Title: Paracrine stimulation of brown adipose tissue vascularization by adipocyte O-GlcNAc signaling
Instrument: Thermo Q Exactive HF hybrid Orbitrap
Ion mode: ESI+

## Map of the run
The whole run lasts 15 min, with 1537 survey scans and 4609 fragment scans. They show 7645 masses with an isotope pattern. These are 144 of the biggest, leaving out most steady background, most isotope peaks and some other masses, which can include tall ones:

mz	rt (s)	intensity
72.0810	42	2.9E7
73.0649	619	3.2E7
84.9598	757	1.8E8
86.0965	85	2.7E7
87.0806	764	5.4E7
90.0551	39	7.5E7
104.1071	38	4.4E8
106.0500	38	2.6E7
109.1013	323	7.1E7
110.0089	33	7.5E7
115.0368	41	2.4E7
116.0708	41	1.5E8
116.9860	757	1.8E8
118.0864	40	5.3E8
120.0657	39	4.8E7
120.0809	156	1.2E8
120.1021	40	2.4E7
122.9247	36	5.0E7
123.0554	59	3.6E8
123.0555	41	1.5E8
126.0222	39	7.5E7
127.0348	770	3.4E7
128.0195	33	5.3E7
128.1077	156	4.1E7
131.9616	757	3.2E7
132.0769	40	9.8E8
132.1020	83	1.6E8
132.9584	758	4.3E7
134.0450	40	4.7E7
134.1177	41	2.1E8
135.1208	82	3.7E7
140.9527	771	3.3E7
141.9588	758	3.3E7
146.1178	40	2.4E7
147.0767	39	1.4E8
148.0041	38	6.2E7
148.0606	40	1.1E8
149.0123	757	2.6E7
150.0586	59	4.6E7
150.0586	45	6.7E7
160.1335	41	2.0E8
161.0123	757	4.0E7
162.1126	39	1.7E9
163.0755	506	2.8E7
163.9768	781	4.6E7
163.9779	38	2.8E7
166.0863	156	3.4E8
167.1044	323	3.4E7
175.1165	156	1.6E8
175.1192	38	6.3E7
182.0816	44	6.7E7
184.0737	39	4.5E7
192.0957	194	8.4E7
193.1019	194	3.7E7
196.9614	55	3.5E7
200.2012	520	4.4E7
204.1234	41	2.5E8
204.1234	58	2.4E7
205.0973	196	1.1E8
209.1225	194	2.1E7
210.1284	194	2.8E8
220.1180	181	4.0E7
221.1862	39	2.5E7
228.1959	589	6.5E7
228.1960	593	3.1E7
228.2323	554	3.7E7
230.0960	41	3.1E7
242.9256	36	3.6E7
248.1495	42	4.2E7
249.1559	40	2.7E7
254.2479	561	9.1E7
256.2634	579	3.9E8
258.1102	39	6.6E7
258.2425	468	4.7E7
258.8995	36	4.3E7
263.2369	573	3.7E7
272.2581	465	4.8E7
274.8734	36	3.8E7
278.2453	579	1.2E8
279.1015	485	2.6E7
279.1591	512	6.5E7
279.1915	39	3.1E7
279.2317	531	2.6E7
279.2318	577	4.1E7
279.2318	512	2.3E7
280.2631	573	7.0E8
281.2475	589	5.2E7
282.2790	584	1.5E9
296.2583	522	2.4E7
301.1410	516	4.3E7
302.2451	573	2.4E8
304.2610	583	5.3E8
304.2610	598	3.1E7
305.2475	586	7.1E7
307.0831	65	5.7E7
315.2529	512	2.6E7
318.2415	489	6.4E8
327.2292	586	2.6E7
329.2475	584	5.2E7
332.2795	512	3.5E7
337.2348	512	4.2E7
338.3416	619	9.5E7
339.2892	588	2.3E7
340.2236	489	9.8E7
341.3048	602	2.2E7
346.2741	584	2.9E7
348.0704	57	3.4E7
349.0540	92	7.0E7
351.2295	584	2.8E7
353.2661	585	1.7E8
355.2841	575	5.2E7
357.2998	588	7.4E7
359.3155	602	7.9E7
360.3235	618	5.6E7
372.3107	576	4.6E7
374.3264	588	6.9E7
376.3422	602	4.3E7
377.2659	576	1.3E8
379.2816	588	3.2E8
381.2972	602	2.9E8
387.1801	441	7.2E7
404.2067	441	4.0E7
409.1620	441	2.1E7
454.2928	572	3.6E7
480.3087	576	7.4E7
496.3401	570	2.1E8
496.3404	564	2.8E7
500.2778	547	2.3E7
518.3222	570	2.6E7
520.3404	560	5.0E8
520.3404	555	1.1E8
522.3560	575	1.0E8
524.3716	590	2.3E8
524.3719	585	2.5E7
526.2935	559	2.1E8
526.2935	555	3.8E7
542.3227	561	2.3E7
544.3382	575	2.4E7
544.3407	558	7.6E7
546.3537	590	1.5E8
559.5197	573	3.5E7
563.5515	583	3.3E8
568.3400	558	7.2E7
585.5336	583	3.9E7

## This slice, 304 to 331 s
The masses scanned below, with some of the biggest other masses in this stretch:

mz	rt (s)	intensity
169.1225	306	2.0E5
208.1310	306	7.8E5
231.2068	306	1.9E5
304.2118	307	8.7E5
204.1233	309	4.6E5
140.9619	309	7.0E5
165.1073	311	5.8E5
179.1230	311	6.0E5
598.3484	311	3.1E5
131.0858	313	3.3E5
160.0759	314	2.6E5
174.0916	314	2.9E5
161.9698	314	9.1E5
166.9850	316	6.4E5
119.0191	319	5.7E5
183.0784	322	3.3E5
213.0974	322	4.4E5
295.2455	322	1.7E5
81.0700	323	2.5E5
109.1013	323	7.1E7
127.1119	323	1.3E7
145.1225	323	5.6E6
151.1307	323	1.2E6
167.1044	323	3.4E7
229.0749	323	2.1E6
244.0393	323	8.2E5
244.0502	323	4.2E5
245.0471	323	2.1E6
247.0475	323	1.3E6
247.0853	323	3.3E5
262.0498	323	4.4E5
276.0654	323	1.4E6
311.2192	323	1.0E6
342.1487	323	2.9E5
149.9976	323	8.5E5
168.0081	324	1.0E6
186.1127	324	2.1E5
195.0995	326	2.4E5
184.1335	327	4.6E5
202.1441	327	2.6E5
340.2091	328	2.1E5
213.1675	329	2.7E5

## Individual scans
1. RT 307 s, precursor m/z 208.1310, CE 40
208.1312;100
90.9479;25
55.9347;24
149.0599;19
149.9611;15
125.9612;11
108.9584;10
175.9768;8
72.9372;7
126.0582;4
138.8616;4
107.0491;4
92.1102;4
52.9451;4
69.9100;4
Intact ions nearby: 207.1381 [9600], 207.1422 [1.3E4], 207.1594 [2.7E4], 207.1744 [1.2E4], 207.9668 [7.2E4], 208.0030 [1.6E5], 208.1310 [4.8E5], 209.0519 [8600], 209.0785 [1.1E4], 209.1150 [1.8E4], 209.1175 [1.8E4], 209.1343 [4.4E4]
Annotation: Ion formula C10H19NNaO2+; adduct and structure open. Another ion of the same compound would help confirm this.

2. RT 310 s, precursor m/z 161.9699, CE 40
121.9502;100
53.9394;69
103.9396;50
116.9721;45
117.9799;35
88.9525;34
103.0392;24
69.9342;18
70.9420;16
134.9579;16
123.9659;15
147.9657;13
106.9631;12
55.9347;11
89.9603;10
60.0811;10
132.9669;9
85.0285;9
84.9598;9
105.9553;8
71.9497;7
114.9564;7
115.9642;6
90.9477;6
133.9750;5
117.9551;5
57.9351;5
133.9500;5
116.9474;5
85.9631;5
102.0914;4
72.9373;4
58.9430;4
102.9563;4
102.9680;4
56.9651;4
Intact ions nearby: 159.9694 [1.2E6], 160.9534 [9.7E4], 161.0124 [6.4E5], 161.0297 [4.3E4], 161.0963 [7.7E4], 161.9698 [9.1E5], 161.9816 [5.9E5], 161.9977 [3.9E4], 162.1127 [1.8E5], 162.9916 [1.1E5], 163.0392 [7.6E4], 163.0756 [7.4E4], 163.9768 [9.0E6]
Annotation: Likely inorganic or metal-containing ion. Estimated probability 0.80.

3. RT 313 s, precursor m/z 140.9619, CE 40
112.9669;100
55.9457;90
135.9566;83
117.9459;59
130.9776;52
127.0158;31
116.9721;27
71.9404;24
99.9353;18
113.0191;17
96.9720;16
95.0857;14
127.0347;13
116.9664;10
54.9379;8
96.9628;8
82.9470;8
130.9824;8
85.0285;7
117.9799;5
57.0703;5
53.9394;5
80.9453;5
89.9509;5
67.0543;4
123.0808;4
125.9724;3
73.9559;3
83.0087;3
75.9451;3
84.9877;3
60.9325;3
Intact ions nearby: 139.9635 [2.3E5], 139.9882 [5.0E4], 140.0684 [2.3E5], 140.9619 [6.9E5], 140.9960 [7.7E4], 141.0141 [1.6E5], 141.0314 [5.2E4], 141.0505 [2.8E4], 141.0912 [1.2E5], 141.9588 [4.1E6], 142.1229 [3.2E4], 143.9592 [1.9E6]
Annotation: Likely inorganic or metal-containing ion. Estimated probability 0.80.

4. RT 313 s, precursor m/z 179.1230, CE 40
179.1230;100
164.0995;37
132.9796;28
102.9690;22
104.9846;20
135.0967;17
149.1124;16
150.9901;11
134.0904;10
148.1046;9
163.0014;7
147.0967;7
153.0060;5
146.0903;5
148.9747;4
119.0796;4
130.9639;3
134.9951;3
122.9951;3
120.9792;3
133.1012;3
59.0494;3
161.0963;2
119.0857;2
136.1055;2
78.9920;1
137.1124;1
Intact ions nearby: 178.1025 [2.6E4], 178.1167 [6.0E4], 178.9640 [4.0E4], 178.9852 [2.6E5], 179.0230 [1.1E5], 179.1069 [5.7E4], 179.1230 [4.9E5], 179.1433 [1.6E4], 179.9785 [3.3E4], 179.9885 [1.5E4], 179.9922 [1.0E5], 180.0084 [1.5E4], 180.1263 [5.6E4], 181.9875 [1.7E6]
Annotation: Mass differences fit CH2O to 149.1124. The spectrum may be mixed.

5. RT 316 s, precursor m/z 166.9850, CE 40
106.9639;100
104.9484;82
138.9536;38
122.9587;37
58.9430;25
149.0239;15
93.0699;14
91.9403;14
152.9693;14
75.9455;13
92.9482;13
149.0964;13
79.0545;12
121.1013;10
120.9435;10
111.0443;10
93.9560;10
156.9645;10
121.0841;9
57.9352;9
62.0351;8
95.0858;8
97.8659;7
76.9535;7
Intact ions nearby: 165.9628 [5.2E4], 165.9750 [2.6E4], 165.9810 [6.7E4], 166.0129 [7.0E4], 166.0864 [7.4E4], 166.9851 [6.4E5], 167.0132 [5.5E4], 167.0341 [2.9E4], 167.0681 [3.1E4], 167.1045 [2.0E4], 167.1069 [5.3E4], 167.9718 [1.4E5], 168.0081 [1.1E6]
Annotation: Likely inorganic or metal-containing ion. Estimated probability 0.80.

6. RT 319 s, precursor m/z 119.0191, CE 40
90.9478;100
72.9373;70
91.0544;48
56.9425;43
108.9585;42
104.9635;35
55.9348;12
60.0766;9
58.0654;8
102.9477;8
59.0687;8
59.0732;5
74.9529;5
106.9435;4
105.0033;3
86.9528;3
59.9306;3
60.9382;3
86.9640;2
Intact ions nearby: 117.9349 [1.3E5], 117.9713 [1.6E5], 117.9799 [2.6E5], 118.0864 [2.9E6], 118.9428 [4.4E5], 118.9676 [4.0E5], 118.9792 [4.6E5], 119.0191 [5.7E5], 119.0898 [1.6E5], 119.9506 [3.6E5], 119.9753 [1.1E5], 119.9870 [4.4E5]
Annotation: Likely inorganic or metal-containing ion. Estimated probability 0.80. The spectrum may be mixed.

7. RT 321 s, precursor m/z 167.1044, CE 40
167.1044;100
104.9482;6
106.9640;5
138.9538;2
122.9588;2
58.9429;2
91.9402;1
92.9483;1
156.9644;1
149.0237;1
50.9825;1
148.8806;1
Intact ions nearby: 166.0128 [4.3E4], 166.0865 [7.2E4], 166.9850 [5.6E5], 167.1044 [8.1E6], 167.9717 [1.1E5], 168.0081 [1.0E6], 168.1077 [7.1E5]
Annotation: Likely inorganic or metal-containing ion. Estimated probability 0.80.

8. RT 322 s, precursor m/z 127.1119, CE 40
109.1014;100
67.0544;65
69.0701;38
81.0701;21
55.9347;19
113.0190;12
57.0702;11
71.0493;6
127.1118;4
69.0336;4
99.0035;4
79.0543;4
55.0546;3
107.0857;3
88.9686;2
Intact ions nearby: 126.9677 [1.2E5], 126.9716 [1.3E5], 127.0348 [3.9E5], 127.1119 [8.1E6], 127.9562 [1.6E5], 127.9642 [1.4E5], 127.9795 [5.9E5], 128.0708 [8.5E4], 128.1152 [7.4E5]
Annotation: C8H15O+; most likely C8H14O as [M+H]+. No structure assigned. Estimated probability 0.89. Class: Organooxygen compounds. A better scan would help confirm this.
Candidates for C8H14O [M+H]+, with the chance of each: sulcatone, CC(=O)CCC=C(C)C, p=0.39 | 5-Octen-2-one, CCC=CCCC(C)=O, p=0.05 | 3,5-dimethylcyclohexanone, CC1CC(=O)CC(C)C1, p=0.04 | 5-Methyl-5-hepten-2-one, CC=C(C)CCC(C)=O, p=0.03 | not listed, p=0.49
Peak assignments: 127.1118: precursor | 109.1014: C8H13+ (H2O lost) | 81.0701: C6H9+ (C2H6O lost) | 71.0493: C4H7O+ (C4H8 lost) | 69.0701: C5H9+ (C3H6O lost) | 67.0544: C5H7+ (C3H8O lost) | 57.0702: C4H9+ (C4H6O lost)

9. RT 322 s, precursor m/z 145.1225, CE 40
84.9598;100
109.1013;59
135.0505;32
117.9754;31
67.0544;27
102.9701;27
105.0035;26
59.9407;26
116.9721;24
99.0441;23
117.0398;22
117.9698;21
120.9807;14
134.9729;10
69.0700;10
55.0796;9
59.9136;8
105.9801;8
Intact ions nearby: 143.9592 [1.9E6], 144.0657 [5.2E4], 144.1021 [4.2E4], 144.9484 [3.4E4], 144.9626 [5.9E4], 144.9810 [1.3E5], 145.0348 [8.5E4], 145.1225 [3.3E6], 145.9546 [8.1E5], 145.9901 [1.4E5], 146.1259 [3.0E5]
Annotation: Ion formula C8H17O2+; adduct and structure open. A better scan would help confirm this. Much of the strong signal is not assigned to this ion.

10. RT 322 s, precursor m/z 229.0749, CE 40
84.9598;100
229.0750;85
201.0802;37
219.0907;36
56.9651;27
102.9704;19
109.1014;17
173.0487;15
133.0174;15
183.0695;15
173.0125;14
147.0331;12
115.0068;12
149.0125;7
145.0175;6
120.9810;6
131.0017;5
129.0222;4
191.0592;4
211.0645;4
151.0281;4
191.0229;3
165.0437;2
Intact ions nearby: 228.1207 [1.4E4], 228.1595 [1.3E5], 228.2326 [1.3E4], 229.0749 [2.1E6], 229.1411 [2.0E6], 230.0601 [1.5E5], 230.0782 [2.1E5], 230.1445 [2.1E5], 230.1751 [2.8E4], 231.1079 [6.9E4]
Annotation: Probably not a sample metabolite as such: calcium adduct ion, CaC9H17O4+. Estimated probability 0.57.

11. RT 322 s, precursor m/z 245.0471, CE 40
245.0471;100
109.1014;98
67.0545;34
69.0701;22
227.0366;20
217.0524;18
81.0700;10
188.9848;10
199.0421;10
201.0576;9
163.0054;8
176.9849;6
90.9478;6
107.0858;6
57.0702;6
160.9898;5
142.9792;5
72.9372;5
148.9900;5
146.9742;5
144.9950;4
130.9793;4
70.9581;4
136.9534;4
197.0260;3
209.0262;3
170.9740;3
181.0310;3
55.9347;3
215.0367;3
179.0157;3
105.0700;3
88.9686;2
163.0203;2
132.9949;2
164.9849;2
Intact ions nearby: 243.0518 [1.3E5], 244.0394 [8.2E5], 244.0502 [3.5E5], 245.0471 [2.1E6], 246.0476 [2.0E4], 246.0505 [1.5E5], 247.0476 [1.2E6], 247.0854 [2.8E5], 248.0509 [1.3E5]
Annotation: Tentative formulas, best first: C10H13O5S+, score 0.29. Mass differences fit H2O to 227.0366, CO to 217.0524, CH2O2 to 199.0421, C4H8 to 188.9848.

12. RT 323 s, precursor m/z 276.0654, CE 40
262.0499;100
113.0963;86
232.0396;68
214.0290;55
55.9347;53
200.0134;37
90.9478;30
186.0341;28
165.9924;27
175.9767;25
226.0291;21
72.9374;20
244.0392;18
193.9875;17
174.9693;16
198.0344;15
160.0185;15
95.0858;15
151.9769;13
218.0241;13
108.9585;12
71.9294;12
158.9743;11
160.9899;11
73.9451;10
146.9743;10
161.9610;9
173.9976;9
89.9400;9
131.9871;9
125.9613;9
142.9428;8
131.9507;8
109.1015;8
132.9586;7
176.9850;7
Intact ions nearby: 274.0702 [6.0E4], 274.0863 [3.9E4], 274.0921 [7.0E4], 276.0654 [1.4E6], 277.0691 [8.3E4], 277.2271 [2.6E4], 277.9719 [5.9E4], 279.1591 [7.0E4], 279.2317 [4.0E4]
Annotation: Probably not a sample metabolite as such: iron adduct ion, FeC10H20O5+. Estimated probability 0.88.

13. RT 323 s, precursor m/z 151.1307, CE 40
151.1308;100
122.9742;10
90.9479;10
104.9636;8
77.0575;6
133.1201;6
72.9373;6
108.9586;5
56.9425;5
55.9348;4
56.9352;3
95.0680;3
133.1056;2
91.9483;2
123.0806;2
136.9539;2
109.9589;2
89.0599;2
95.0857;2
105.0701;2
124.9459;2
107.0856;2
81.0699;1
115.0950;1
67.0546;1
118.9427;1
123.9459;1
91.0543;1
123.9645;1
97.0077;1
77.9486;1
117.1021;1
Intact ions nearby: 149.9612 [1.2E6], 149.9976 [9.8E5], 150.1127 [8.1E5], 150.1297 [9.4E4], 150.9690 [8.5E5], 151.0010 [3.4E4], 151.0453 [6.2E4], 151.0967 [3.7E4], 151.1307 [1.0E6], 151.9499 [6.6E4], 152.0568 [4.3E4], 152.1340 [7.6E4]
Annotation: Mass differences fit H2O to 133.1201. The spectrum may be mixed.

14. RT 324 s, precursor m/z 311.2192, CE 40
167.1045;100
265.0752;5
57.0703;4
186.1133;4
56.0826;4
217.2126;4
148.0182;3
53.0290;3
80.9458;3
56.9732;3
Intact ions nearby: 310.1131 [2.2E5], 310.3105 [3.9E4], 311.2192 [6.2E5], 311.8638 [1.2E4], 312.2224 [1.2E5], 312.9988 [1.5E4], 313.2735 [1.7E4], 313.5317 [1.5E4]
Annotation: Elutes with scan 9, and the two masses fit one molecule, C8H16O2, as [M+H]+ there and [2M+Na]+ here. That would make the ion C16H32NaO4+.
Peak assignments: 167.1045: C8H16NaO2+ (C8H16O2 lost)

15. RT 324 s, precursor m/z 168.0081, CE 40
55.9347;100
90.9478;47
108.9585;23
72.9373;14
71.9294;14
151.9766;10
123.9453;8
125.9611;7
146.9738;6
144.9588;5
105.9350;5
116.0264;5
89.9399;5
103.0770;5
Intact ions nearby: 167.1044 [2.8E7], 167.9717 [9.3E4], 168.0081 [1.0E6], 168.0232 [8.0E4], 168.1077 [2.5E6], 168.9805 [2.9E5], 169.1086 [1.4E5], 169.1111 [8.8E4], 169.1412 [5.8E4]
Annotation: Likely inorganic or metal-containing ion. Estimated probability 0.80. The spectrum may be mixed.

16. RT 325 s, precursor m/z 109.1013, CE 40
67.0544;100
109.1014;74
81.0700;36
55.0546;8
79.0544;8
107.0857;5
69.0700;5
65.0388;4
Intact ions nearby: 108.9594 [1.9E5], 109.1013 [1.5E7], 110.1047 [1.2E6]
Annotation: Elutes with scan 8, and together they fit one molecule, C8H14O, as [M+H]+ there and [M+H-H2O]+ here. So this ion is probably C8H13+.
Peak assignments: 109.1014: precursor | 81.0700: C6H9+ (C2H4 lost) | 79.0544: C6H7+ (C2H6 lost) | 69.0700: C5H9+ (C3H4 lost) | 67.0544: C5H7+ (C3H6 lost) | 55.0546: C4H7+ (C4H6 lost)

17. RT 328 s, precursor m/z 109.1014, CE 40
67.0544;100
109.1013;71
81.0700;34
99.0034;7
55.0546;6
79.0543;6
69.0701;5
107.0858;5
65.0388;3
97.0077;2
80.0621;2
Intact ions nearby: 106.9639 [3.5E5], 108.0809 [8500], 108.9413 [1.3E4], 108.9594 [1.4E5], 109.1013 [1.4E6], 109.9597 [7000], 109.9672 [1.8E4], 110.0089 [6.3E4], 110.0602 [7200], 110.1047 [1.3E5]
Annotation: Comes out with scan 8, and the two masses fit one molecule, C8H14O, as [M+H]+ there and [M+H-H2O]+ here. That would make the ion C8H13+.
Peak assignments: 109.1013: precursor | 81.0700: C6H9+ (C2H4 lost) | 79.0543: C6H7+ (C2H6 lost) | 69.0701: C5H9+ (C3H4 lost) | 67.0544: C5H7+ (C3H6 lost) | 55.0546: C4H7+ (C4H6 lost)

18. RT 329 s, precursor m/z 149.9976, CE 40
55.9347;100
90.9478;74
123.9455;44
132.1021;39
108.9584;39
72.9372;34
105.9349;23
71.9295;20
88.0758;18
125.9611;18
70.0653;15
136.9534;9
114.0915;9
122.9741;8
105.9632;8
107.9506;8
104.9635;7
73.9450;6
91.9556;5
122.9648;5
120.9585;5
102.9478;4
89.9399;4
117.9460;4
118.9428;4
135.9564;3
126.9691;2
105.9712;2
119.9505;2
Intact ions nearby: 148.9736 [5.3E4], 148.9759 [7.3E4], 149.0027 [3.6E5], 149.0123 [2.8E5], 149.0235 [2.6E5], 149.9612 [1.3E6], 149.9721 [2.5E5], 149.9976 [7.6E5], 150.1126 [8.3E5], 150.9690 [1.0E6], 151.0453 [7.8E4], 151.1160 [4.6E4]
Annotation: Likely inorganic or metal-containing ion. Estimated probability 0.80. The spectrum may be mixed.

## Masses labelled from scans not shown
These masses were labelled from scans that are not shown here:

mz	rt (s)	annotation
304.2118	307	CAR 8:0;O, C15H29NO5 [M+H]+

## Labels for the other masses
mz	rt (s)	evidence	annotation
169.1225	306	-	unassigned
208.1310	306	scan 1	probably C10H19NNaO2+
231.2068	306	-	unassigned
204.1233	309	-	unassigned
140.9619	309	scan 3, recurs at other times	probably an inorganic or metal-containing ion (perhaps background, or a peak's tail)
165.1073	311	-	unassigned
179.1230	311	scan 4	unassigned
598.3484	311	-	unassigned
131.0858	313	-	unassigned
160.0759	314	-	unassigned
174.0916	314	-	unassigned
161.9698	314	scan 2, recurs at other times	probably an inorganic or metal-containing ion (perhaps background, or a peak's tail)
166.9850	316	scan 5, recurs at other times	probably an inorganic or metal-containing ion (perhaps background, or a peak's tail)
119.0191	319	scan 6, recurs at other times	probably an inorganic or metal-containing ion (perhaps background, or a peak's tail)
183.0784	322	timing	probably [M+K]+ of the molecule that gives 145.1225 (C8H16O2)
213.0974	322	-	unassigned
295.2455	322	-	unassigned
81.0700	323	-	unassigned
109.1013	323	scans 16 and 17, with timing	probably [M+H-2H2O]+ of the molecule that gives 145.1225 (C8H16O2)
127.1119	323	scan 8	probably C8H14O [M+H]+
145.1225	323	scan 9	probably C8H17O2+ (the spectrum may be mixed), which with 167.1044, 183.0784, 109.1013 and 311.2192 fits [M+H]+ of C8H16O2
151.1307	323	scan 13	unassigned
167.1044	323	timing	probably [M+Na]+ of the molecule that gives 145.1225 (C8H16O2)
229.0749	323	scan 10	probably a calcium adduct ion
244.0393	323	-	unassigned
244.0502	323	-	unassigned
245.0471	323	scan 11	unassigned
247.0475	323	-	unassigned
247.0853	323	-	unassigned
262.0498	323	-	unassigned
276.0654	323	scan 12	probably an iron adduct ion
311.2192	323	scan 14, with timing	probably [2M+Na]+ of the molecule that gives 145.1225 (C8H16O2)
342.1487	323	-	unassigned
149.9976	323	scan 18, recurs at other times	probably an inorganic or metal-containing ion (perhaps background, or a peak's tail)
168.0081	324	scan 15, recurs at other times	probably an inorganic or metal-containing ion (perhaps background, or a peak's tail)
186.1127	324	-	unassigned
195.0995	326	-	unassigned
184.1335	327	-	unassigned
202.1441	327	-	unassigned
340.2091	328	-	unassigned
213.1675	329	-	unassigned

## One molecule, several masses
- At 323 s, 5 masses probably come from one molecule, C8H16O2: 145.1225 [M+H]+, 167.1044 [M+Na]+, 183.0784 [M+K]+, 109.1013 [M+H-2H2O]+ and 311.2192 [2M+Na]+.